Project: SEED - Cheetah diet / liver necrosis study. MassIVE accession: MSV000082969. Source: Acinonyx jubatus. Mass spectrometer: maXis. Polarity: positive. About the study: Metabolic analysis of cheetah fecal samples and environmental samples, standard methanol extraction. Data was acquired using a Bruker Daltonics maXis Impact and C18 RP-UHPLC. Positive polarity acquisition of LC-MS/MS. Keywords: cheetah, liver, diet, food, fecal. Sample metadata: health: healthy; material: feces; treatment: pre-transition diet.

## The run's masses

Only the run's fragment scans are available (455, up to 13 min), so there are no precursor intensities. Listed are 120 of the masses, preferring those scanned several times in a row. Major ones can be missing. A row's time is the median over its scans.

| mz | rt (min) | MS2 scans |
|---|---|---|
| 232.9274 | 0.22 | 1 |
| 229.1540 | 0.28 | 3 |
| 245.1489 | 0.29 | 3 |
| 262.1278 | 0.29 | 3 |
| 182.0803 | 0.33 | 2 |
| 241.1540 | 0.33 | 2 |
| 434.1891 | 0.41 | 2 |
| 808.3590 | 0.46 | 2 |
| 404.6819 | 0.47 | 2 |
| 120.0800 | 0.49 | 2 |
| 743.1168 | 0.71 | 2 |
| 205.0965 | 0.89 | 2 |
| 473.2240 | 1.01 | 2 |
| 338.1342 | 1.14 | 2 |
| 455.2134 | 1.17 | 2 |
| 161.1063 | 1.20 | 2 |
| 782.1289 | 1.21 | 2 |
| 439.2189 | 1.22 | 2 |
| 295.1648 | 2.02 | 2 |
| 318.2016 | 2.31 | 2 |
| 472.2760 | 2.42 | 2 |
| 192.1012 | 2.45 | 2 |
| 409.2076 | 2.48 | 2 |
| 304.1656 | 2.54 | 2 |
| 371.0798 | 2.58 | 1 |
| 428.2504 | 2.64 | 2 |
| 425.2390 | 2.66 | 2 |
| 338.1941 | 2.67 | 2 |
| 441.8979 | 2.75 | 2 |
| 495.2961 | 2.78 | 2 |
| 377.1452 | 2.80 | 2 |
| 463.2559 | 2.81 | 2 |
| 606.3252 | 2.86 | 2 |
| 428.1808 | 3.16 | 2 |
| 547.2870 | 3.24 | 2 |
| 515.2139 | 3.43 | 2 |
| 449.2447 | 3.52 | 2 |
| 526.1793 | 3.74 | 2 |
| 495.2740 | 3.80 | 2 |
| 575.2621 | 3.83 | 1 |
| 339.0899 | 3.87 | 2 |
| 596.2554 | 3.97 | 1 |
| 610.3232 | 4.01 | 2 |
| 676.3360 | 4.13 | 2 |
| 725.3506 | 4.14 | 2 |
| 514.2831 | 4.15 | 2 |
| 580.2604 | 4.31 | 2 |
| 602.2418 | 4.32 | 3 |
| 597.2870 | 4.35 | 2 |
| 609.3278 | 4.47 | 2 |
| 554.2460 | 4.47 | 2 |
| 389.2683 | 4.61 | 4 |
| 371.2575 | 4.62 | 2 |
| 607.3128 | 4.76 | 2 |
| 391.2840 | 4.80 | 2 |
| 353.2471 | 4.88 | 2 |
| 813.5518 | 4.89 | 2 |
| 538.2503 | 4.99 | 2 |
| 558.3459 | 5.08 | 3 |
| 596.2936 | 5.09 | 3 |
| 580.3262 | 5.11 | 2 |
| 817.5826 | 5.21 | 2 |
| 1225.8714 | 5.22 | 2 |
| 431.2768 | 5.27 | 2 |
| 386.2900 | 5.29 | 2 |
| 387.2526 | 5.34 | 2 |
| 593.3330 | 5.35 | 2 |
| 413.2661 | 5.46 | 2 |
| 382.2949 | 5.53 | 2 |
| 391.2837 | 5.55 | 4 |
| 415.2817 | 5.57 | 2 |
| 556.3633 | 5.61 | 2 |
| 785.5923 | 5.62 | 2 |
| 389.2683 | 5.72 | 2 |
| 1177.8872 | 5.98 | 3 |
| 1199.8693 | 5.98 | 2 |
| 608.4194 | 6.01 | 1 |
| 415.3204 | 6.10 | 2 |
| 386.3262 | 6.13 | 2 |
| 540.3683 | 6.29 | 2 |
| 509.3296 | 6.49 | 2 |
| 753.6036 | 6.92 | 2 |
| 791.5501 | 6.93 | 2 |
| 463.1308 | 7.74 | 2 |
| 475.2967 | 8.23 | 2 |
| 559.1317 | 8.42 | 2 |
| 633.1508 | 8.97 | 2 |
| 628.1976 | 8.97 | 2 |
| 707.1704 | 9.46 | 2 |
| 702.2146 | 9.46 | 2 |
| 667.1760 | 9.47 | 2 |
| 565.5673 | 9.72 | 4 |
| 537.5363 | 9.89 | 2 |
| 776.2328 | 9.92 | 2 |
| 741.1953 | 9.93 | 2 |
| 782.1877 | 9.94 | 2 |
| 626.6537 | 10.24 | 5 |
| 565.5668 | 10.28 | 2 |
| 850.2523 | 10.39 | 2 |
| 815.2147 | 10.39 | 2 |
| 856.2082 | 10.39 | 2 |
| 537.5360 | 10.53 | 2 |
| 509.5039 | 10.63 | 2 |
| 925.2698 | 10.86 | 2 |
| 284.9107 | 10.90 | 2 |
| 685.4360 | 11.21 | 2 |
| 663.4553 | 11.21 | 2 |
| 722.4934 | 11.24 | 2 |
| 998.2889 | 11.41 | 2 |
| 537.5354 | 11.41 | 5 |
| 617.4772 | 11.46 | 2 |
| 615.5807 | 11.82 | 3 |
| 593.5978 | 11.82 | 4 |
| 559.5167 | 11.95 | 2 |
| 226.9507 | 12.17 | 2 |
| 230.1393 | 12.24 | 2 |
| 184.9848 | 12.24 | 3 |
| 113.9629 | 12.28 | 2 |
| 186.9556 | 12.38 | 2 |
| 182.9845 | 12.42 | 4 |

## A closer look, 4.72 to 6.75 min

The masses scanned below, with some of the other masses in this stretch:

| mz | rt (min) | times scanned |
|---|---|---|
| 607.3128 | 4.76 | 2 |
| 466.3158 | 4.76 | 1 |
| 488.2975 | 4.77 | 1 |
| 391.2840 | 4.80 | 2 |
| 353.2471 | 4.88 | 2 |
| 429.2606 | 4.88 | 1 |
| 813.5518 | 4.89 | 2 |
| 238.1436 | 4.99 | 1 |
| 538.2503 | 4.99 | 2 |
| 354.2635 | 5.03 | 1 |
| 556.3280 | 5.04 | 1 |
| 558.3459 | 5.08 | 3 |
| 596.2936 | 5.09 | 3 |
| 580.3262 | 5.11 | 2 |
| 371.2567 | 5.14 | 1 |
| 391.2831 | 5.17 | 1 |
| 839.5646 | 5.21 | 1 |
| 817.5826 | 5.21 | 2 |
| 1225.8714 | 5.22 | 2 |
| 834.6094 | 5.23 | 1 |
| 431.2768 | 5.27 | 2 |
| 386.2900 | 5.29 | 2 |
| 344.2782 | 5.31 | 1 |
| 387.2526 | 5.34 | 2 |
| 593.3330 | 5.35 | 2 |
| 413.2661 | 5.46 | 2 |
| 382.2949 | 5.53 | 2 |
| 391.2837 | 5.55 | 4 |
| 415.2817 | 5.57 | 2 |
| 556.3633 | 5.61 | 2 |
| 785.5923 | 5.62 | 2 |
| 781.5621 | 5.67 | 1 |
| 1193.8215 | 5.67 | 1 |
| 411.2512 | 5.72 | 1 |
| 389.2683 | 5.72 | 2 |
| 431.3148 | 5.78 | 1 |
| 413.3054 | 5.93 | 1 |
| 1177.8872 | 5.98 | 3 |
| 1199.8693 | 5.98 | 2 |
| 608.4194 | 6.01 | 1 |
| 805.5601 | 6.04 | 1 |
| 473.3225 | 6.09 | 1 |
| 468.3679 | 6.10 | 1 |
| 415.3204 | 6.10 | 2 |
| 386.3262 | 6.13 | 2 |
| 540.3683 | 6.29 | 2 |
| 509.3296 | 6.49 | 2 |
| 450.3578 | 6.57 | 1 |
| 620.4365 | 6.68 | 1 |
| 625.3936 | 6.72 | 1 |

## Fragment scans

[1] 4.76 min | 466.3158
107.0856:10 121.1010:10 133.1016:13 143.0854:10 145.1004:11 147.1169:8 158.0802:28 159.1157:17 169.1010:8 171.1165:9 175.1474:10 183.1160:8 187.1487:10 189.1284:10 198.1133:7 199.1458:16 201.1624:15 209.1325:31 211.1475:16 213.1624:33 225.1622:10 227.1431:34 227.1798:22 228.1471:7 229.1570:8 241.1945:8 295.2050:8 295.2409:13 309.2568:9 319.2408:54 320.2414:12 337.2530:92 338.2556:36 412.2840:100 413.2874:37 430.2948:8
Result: Likely glycocholic acid, CC(CCC(=O)NCC(=O)O)C1CCC2C3C(O)CC4CC(O)CCC4(C)C3CC(O)C12C (C26H43NO6, [M+H]+).
Ranked candidates for C26H43NO6 [M+H]+:
- 0.88 glycocholic acid, CC(CCC(=O)NCC(=O)O)C1CCC2C3C(O)CC4CC(O)CCC4(C)C3CC(O)C12C
- 0.12 other
Peaks:
- 107.0856 = C8H11+
- 121.1010 = C9H13+
- 143.0854 = C11H11+
- 145.1004 = C11H13+
- 147.1169 = C11H15+
- 158.0802 = C7H12NO3+ (*C(C)CCC(=O)NCC(=O)O)
- 159.1157 = C12H15+
- 169.1010 = C13H13+
- 171.1165 = C13H15+
- 175.1474 = C13H19+
- 183.1160 = C14H15+
- 201.1624 = C15H21+
- 209.1325 = C16H17+
- 211.1475 = C16H19+
- 213.1624 = C16H21+
- 225.1622 = C17H21+
- 227.1431 = C16H19O+
- 229.1570 = C16H21O+
- 241.1945 = C18H25+
- 309.2568 = C23H33+
- 319.2408 = C24H31+
- 412.2840 = C26H38NO3+ (loss of 3 H2O)
- 430.2948 = C26H40NO4+ (loss of 2 H2O)

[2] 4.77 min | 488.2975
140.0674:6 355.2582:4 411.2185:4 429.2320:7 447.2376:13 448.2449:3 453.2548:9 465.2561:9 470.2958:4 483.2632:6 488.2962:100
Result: Appears at about the same time as scan 1, and the two masses fit one molecule, C26H43NO6, as [M+H]+ there and [M+Na]+ here. The ion is then C26H43NNaO6+.

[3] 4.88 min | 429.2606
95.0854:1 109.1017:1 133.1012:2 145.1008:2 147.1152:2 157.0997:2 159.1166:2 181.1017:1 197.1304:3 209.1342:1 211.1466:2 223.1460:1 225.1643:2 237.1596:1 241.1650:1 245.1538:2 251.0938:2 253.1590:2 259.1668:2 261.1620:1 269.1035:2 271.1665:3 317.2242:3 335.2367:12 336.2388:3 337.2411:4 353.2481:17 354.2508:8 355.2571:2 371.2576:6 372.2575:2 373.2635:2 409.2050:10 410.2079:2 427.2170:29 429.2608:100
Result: Ion formula C24H38NaO5+; adduct and structure open.

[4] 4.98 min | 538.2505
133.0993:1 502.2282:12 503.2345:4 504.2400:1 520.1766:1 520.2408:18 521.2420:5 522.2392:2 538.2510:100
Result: Tentative composition C30H34F2N3O4+. A better scan would help confirm this.
Ranked candidates for C30H33F2N3O4 [M+H]+:
- 0.17 CC(C)(O)c1ccc(CN2CCC(c3ccc4ncc(C5CCC(=O)NC5=O)cc4c3F)C(C)(O)C2)cc1F
- 0.04 Cc1cccc(C(F)F)c1Oc1ccc(C(C)(C)O)cc1-c1cn(C)c(=O)c2[nH]c(C(=O)NC(C)(C)C)cc12
- 0.79 other
Peaks:
- 502.2282 = C30H30F2N3O2+ (loss of 2 H2O)
- 520.2408 = C30H32F2N3O3+ (loss of H2O)
- 538.2510 = C30H34F2N3O4+ (precursor)

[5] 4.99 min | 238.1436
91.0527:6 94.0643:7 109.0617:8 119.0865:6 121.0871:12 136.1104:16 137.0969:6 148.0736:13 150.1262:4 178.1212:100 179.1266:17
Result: C13H20NO3+; most likely C13H19NO3 as [M+H]+. No structure assigned. A better scan would help confirm this.
Peaks:
- 94.0643 = C6H8N+
- 121.0871 = C8H11N+•
- 178.1212 = C11H16NO+ (loss of C2H4O2)

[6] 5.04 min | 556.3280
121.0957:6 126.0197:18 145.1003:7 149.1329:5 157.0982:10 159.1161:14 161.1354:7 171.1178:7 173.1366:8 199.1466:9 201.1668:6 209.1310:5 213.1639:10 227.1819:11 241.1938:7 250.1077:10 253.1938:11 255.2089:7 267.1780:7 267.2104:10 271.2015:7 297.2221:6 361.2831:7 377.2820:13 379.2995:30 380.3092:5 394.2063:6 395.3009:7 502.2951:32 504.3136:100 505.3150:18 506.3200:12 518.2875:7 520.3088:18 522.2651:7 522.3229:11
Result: Ion formula C29H50NO7S+; adduct and structure open.

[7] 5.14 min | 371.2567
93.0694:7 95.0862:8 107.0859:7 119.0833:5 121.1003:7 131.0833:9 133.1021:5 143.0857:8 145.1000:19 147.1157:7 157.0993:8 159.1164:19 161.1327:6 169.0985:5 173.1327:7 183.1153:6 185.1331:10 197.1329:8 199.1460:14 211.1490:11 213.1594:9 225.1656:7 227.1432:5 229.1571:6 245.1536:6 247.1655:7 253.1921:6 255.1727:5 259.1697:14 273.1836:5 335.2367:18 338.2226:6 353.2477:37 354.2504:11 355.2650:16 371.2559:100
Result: Ion formula C24H35O3+; adduct and structure open. A better scan would help confirm this.

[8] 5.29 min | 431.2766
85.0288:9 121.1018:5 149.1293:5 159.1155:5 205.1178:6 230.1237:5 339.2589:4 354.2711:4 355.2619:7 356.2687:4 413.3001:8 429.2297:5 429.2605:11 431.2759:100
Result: Tentative composition C24H40NaO5+. A better scan would help confirm this.

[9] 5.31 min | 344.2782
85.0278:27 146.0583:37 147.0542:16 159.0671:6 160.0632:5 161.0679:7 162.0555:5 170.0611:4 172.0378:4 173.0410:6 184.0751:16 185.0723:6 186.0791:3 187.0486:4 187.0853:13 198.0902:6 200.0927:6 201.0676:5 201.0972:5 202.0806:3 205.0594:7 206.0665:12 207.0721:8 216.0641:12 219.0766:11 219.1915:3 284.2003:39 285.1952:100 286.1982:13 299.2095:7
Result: Tentative composition C19H38NO4+.

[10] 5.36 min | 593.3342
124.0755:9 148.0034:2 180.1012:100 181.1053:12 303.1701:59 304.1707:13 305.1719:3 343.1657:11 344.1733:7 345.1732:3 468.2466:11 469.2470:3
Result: Tentatively Urobilinogen, CCC1=C(C)C(Cc2[nH]c(Cc3[nH]c(CC4NC(=O)C(C)=C4CC)c(C)c3CCC(=O)O)c(CCC(=O)O)c2C)NC1=O (C33H44N4O6, [M+H]+).
Ranked candidates for C33H44N4O6 [M+H]+:
- 0.65 Urobilinogen, CCC1=C(C)C(Cc2[nH]c(Cc3[nH]c(CC4NC(=O)C(C)=C4CC)c(C)c3CCC(=O)O)c(CCC(=O)O)c2C)NC1=O
- 0.06 CCC1=C(C)C(Cc2[nH]c(Cc3[nH]c(CC4NC(=O)C(CC)=C4C)c(C)c3CCC(=O)O)c(CCC(=O)O)c2C)NC1=O
- 0.29 other
Peaks:
- 124.0755 = C7H10NO+
- 180.1012 = C10H14NO2+
- 303.1701 = C17H23N2O3+
- 344.1733 = C22H22N3O+
- 468.2466 = C26H34N3O5+

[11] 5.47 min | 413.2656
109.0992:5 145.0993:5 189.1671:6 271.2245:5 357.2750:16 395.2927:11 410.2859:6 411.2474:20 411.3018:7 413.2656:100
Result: Tentative composition C24H38NaO4+.

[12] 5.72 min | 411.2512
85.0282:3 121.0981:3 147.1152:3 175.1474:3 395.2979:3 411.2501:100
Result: Tentative composition C24H36NaO4+.
Ranked candidates for C24H36O4 [M+Na]+:
- 0.23 CC1C=C(CCCCCCC=CCCCCCCC2=CC(C)OC2=O)C(=O)O1
- 0.09 CCC1CCC2C3CC=C4CC(OC(=O)CC(=O)O)CCC4(C)C3CCC12C
- 0.68 other
Peaks:
- 85.0282 = C4H5O2+
- 147.1152 = C11H15+
- 175.1474 = C13H19+
- 411.2501 = C24H36NaO4+ (precursor)

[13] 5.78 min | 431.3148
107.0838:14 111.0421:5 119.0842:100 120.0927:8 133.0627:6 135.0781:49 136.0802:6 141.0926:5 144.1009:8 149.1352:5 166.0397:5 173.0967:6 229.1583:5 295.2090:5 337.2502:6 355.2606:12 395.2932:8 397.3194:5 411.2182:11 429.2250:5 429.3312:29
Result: Ion formula C27H43O4+; adduct and structure open. A better scan would help confirm this.
Ranked candidates:
- 0.12 CC(CCCC(C)C1CCC2C3C(O)CC4CC(O)C(O)CC4(C)C3CC(O)C12C)C(=O)O as [M+H-2H2O]+
- 0.05 CC1=C(CCC(C)CO)OC2CC3C4CCC5CC(O)CCC5(C)C4CC(=O)C3(C)C12 as [M+H]+
- 0.83 other
Peaks:
- 119.0842 = C9H11+
- 229.1583 = C16H21O+
- 337.2502 = C24H33O+
- 355.2606 = C24H35O2+ (loss of C3H8O2)
- 395.2932 = C27H39O2+ (loss of 2 H2O)

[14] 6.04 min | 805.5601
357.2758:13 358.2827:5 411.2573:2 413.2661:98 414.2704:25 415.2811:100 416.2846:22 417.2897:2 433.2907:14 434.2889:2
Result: C48H78NaO8+; most likely C48H78O8 as [M+Na]+. No structure assigned. Another ion of the same compound would help confirm this.

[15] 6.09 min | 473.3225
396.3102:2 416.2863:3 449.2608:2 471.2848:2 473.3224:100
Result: Tentative composition C27H46NaO5+. A better scan would help confirm this.

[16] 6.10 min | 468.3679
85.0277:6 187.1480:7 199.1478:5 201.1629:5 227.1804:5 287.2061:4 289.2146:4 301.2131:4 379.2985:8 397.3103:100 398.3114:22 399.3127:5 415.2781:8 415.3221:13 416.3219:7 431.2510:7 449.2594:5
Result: Likely trihydroxycholestanoic acid, CC(CCCC(C)C1CCC2C3C(O)CC4CC(O)CCC4(C)C3CC(O)C12C)C(=O)O or a close isomer (C27H46O5, [M+NH4]+). Class: Steroids and steroid derivatives.
Ranked candidates for C27H46O5 [M+NH4]+:
- 0.41 trihydroxycholestanoic acid, CC(CCCC(C)C1CCC2C3C(O)CC4CC(O)CCC4(C)C3CC(O)C12C)C(=O)O
- 0.09 CCC1C(O)C2C(CC(O)C3(C)C(C(C)CC(C)C(=O)O)CCC23)C2(C)CCC(O)CC12
- 0.06 3alpha,7alpha,24-trihydroxy-5beta-cholestan-26-oic acid, CC(CCC(O)C(C)C(=O)O)C1CCC2C3C(O)CC4CC(O)CCC4(C)C3CCC12C
- 0.05 1beta,3alpha,7alpha-trihydroxy-5beta-cholestan-26-oic acid, CC(CCCC(C)C1CCC2C3C(O)CC4CC(O)CC(O)C4(C)C3CCC12C)C(=O)O
- 0.05 CCCC1C(O)C2C(CC(O)C3(C)C(C(C)CCC(=O)O)CCC23)C2(C)CCC(O)CC12
- 0.34 other
Peaks:
- 85.0277 = C4H5O2+
- 187.1480 = C14H19+
- 199.1478 = C15H19+
- 201.1629 = C15H21+
- 379.2985 = C27H39O+
- 397.3103 = C27H41O2+

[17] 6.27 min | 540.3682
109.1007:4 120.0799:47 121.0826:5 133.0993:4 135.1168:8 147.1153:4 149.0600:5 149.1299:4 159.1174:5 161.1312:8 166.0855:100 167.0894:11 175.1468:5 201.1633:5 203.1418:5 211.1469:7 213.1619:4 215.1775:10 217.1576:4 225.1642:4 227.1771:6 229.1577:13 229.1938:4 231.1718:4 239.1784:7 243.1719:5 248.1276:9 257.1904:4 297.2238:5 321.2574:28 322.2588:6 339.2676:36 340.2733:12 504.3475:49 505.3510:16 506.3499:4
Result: Likely Phe-DCA, CC(CCC(=O)NC(Cc1ccccc1)C(=O)O)C1CCC2C3CCC4CC(O)CCC4(C)C3CC(O)C12C (C33H49NO5, [M+H]+). Class: Steroids and steroid derivatives.
Ranked candidates for C33H49NO5 [M+H]+:
- 0.73 Phe-DCA, CC(CCC(=O)NC(Cc1ccccc1)C(=O)O)C1CCC2C3CCC4CC(O)CCC4(C)C3CC(O)C12C
- 0.04 Phenylalanine conjugated chenodeoxycholic acid, CC(CCC(=O)NC(Cc1ccccc1)C(=O)O)C1CCC2C3C(O)CC4CC(O)CCC4(C)C3CCC12C
- 0.23 other
Peaks:
- 120.0799 = C8H10N+ phenylalanine immonium
- 135.1168 = C10H15+
- 147.1153 = C11H15+
- 161.1312 = C12H17+
- 166.0855 = C9H12NO2+ (*NC(Cc1ccccc1)C(=O)O)
- 175.1468 = C13H19+
- 201.1633 = C15H21+
- 203.1418 = C14H19O+
- 211.1469 = C16H19+
- 215.1775 = C16H23+
- 227.1771 = C17H23+
- 229.1577 = C16H21O+
- 229.1938 = C17H25+
- 239.1784 = C18H23+
- 243.1719 = C17H23O+
- 248.1276 = C14H18NO3+ (*C(C)CCC(=O)NC(Cc1ccccc1)C(=O)O)
- 321.2574 = C24H33+
- 339.2676 = C24H35O+
- 504.3475 = C33H46NO3+ (loss of 2 H2O)

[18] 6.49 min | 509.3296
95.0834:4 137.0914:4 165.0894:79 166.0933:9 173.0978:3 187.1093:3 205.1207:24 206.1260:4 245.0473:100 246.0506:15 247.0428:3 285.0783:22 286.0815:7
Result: C29H49O5S+; most likely C29H48O5S as [M+H]+. No structure assigned.
Ranked candidates for C29H48O5S [M+H]+:
- 0.10 Cc1c(C)c2c(c(C)c1OS(=O)(=O)O)CCC(C)(C=CCC(C)CCCC(C)CCCC(C)C)O2 (in silico)
- 0.90 other
Peaks:
- 165.0894 = C10H13O2+
- 205.1207 = C13H17O2+
- 245.0473 = C10H13O5S+
- 285.0783 = C13H17O5S+

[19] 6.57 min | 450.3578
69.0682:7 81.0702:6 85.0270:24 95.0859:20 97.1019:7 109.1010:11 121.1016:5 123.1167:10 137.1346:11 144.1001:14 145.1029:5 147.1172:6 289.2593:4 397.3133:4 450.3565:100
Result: Ion formula C27H48NO4+; adduct and structure open. A better scan would help confirm this.

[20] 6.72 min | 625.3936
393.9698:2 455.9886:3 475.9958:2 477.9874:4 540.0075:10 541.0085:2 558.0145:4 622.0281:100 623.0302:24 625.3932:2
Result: Tentative composition C34H57O10+. This spectrum alone may not be enough to confirm it. Much of the strong signal is not assigned to this ion.

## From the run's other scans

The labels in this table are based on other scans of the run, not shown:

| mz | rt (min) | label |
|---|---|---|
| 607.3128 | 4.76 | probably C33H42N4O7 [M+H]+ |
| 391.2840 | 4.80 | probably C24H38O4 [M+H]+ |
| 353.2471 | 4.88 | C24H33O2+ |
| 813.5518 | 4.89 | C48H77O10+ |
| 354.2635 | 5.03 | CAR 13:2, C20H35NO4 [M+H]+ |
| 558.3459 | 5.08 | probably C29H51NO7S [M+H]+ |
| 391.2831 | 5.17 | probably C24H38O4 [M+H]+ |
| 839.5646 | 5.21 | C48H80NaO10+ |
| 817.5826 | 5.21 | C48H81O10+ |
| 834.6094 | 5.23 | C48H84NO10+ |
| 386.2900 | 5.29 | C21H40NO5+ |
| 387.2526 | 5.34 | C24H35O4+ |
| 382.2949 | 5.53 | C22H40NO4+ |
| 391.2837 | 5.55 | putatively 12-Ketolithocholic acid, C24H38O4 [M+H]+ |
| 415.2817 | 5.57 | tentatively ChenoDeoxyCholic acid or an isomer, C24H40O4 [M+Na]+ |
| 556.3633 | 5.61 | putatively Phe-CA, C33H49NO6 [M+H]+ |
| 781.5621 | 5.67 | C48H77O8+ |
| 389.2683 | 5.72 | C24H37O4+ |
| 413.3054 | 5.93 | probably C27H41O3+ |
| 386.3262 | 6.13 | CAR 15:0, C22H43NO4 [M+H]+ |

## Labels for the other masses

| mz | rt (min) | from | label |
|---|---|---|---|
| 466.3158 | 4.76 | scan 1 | likely glycocholic acid, C26H43NO6 [M+H]+ |
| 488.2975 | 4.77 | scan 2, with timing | probably [M+Na]+ of the molecule that gives 466.3158 (likely glycocholic acid) |
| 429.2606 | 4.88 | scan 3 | probably C24H38NaO5+ |
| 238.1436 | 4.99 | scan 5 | probably C13H19NO3 [M+H]+ |
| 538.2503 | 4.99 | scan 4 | tentatively C30H34F2N3O4+ |
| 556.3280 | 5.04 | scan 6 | probably C29H50NO7S+ |
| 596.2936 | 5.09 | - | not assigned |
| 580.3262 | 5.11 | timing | probably [M+Na]+ of the molecule that gives 558.3459 (C29H51NO7S) |
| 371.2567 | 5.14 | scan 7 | probably C24H35O3+ |
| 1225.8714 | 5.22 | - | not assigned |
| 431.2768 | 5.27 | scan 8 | tentatively C24H40NaO5+ |
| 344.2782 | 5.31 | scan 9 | tentatively C19H38NO4+ |
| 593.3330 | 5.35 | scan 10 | tentatively Urobilinogen, C33H44N4O6 [M+H]+ |
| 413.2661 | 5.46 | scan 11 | tentatively C24H38NaO4+ |
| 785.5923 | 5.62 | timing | probably [2M+H]+ of the molecule that gives 415.2817 (tentatively ChenoDeoxyCholic acid or an isomer) |
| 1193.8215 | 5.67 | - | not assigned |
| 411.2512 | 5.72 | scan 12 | tentatively C24H36NaO4+ |
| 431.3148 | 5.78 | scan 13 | probably C27H43O4+ |
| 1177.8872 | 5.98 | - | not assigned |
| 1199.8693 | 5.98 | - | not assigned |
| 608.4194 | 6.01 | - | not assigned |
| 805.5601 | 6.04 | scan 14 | probably C48H78O8 [M+Na]+ |
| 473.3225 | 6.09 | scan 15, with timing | probably [M+Na]+ of the molecule that gives 468.3679 (likely trihydroxycholestanoic acid or an isomer) |
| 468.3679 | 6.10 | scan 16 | likely trihydroxycholestanoic acid or an isomer, C27H46O5 [M+NH4]+ |
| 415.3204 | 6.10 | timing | probably [M+H-2H2O]+ of the molecule that gives 468.3679 (likely trihydroxycholestanoic acid or an isomer) |
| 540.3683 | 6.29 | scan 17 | likely Phe-DCA, C33H49NO5 [M+H]+ |
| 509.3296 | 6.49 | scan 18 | probably C29H48O5S [M+H]+ |
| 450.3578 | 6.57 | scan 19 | probably C27H48NO4+ |
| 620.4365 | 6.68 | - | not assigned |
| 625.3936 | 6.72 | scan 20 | tentatively C34H57O10+ (the spectrum may be mixed) |

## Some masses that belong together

- At 4.76 min, 2 masses probably come from one molecule, likely glycocholic acid (C26H43NO6): 466.3158 [M+H]+ and 488.2975 [M+Na]+.
- At 5.08 min, 2 masses probably come from one molecule, C29H51NO7S: 558.3459 [M+H]+ and 580.3262 [M+Na]+.
- At 5.57 min, 2 masses probably come from one molecule, tentatively ChenoDeoxyCholic acid or an isomer (C24H40O4): 415.2817 [M+Na]+ and 785.5923 [2M+H]+.
- At 6.10 min, 3 masses probably come from one molecule, likely trihydroxycholestanoic acid or an isomer (C27H46O5): 468.3679 [M+NH4]+, 473.3225 [M+Na]+ and 415.3204 [M+H-2H2O]+.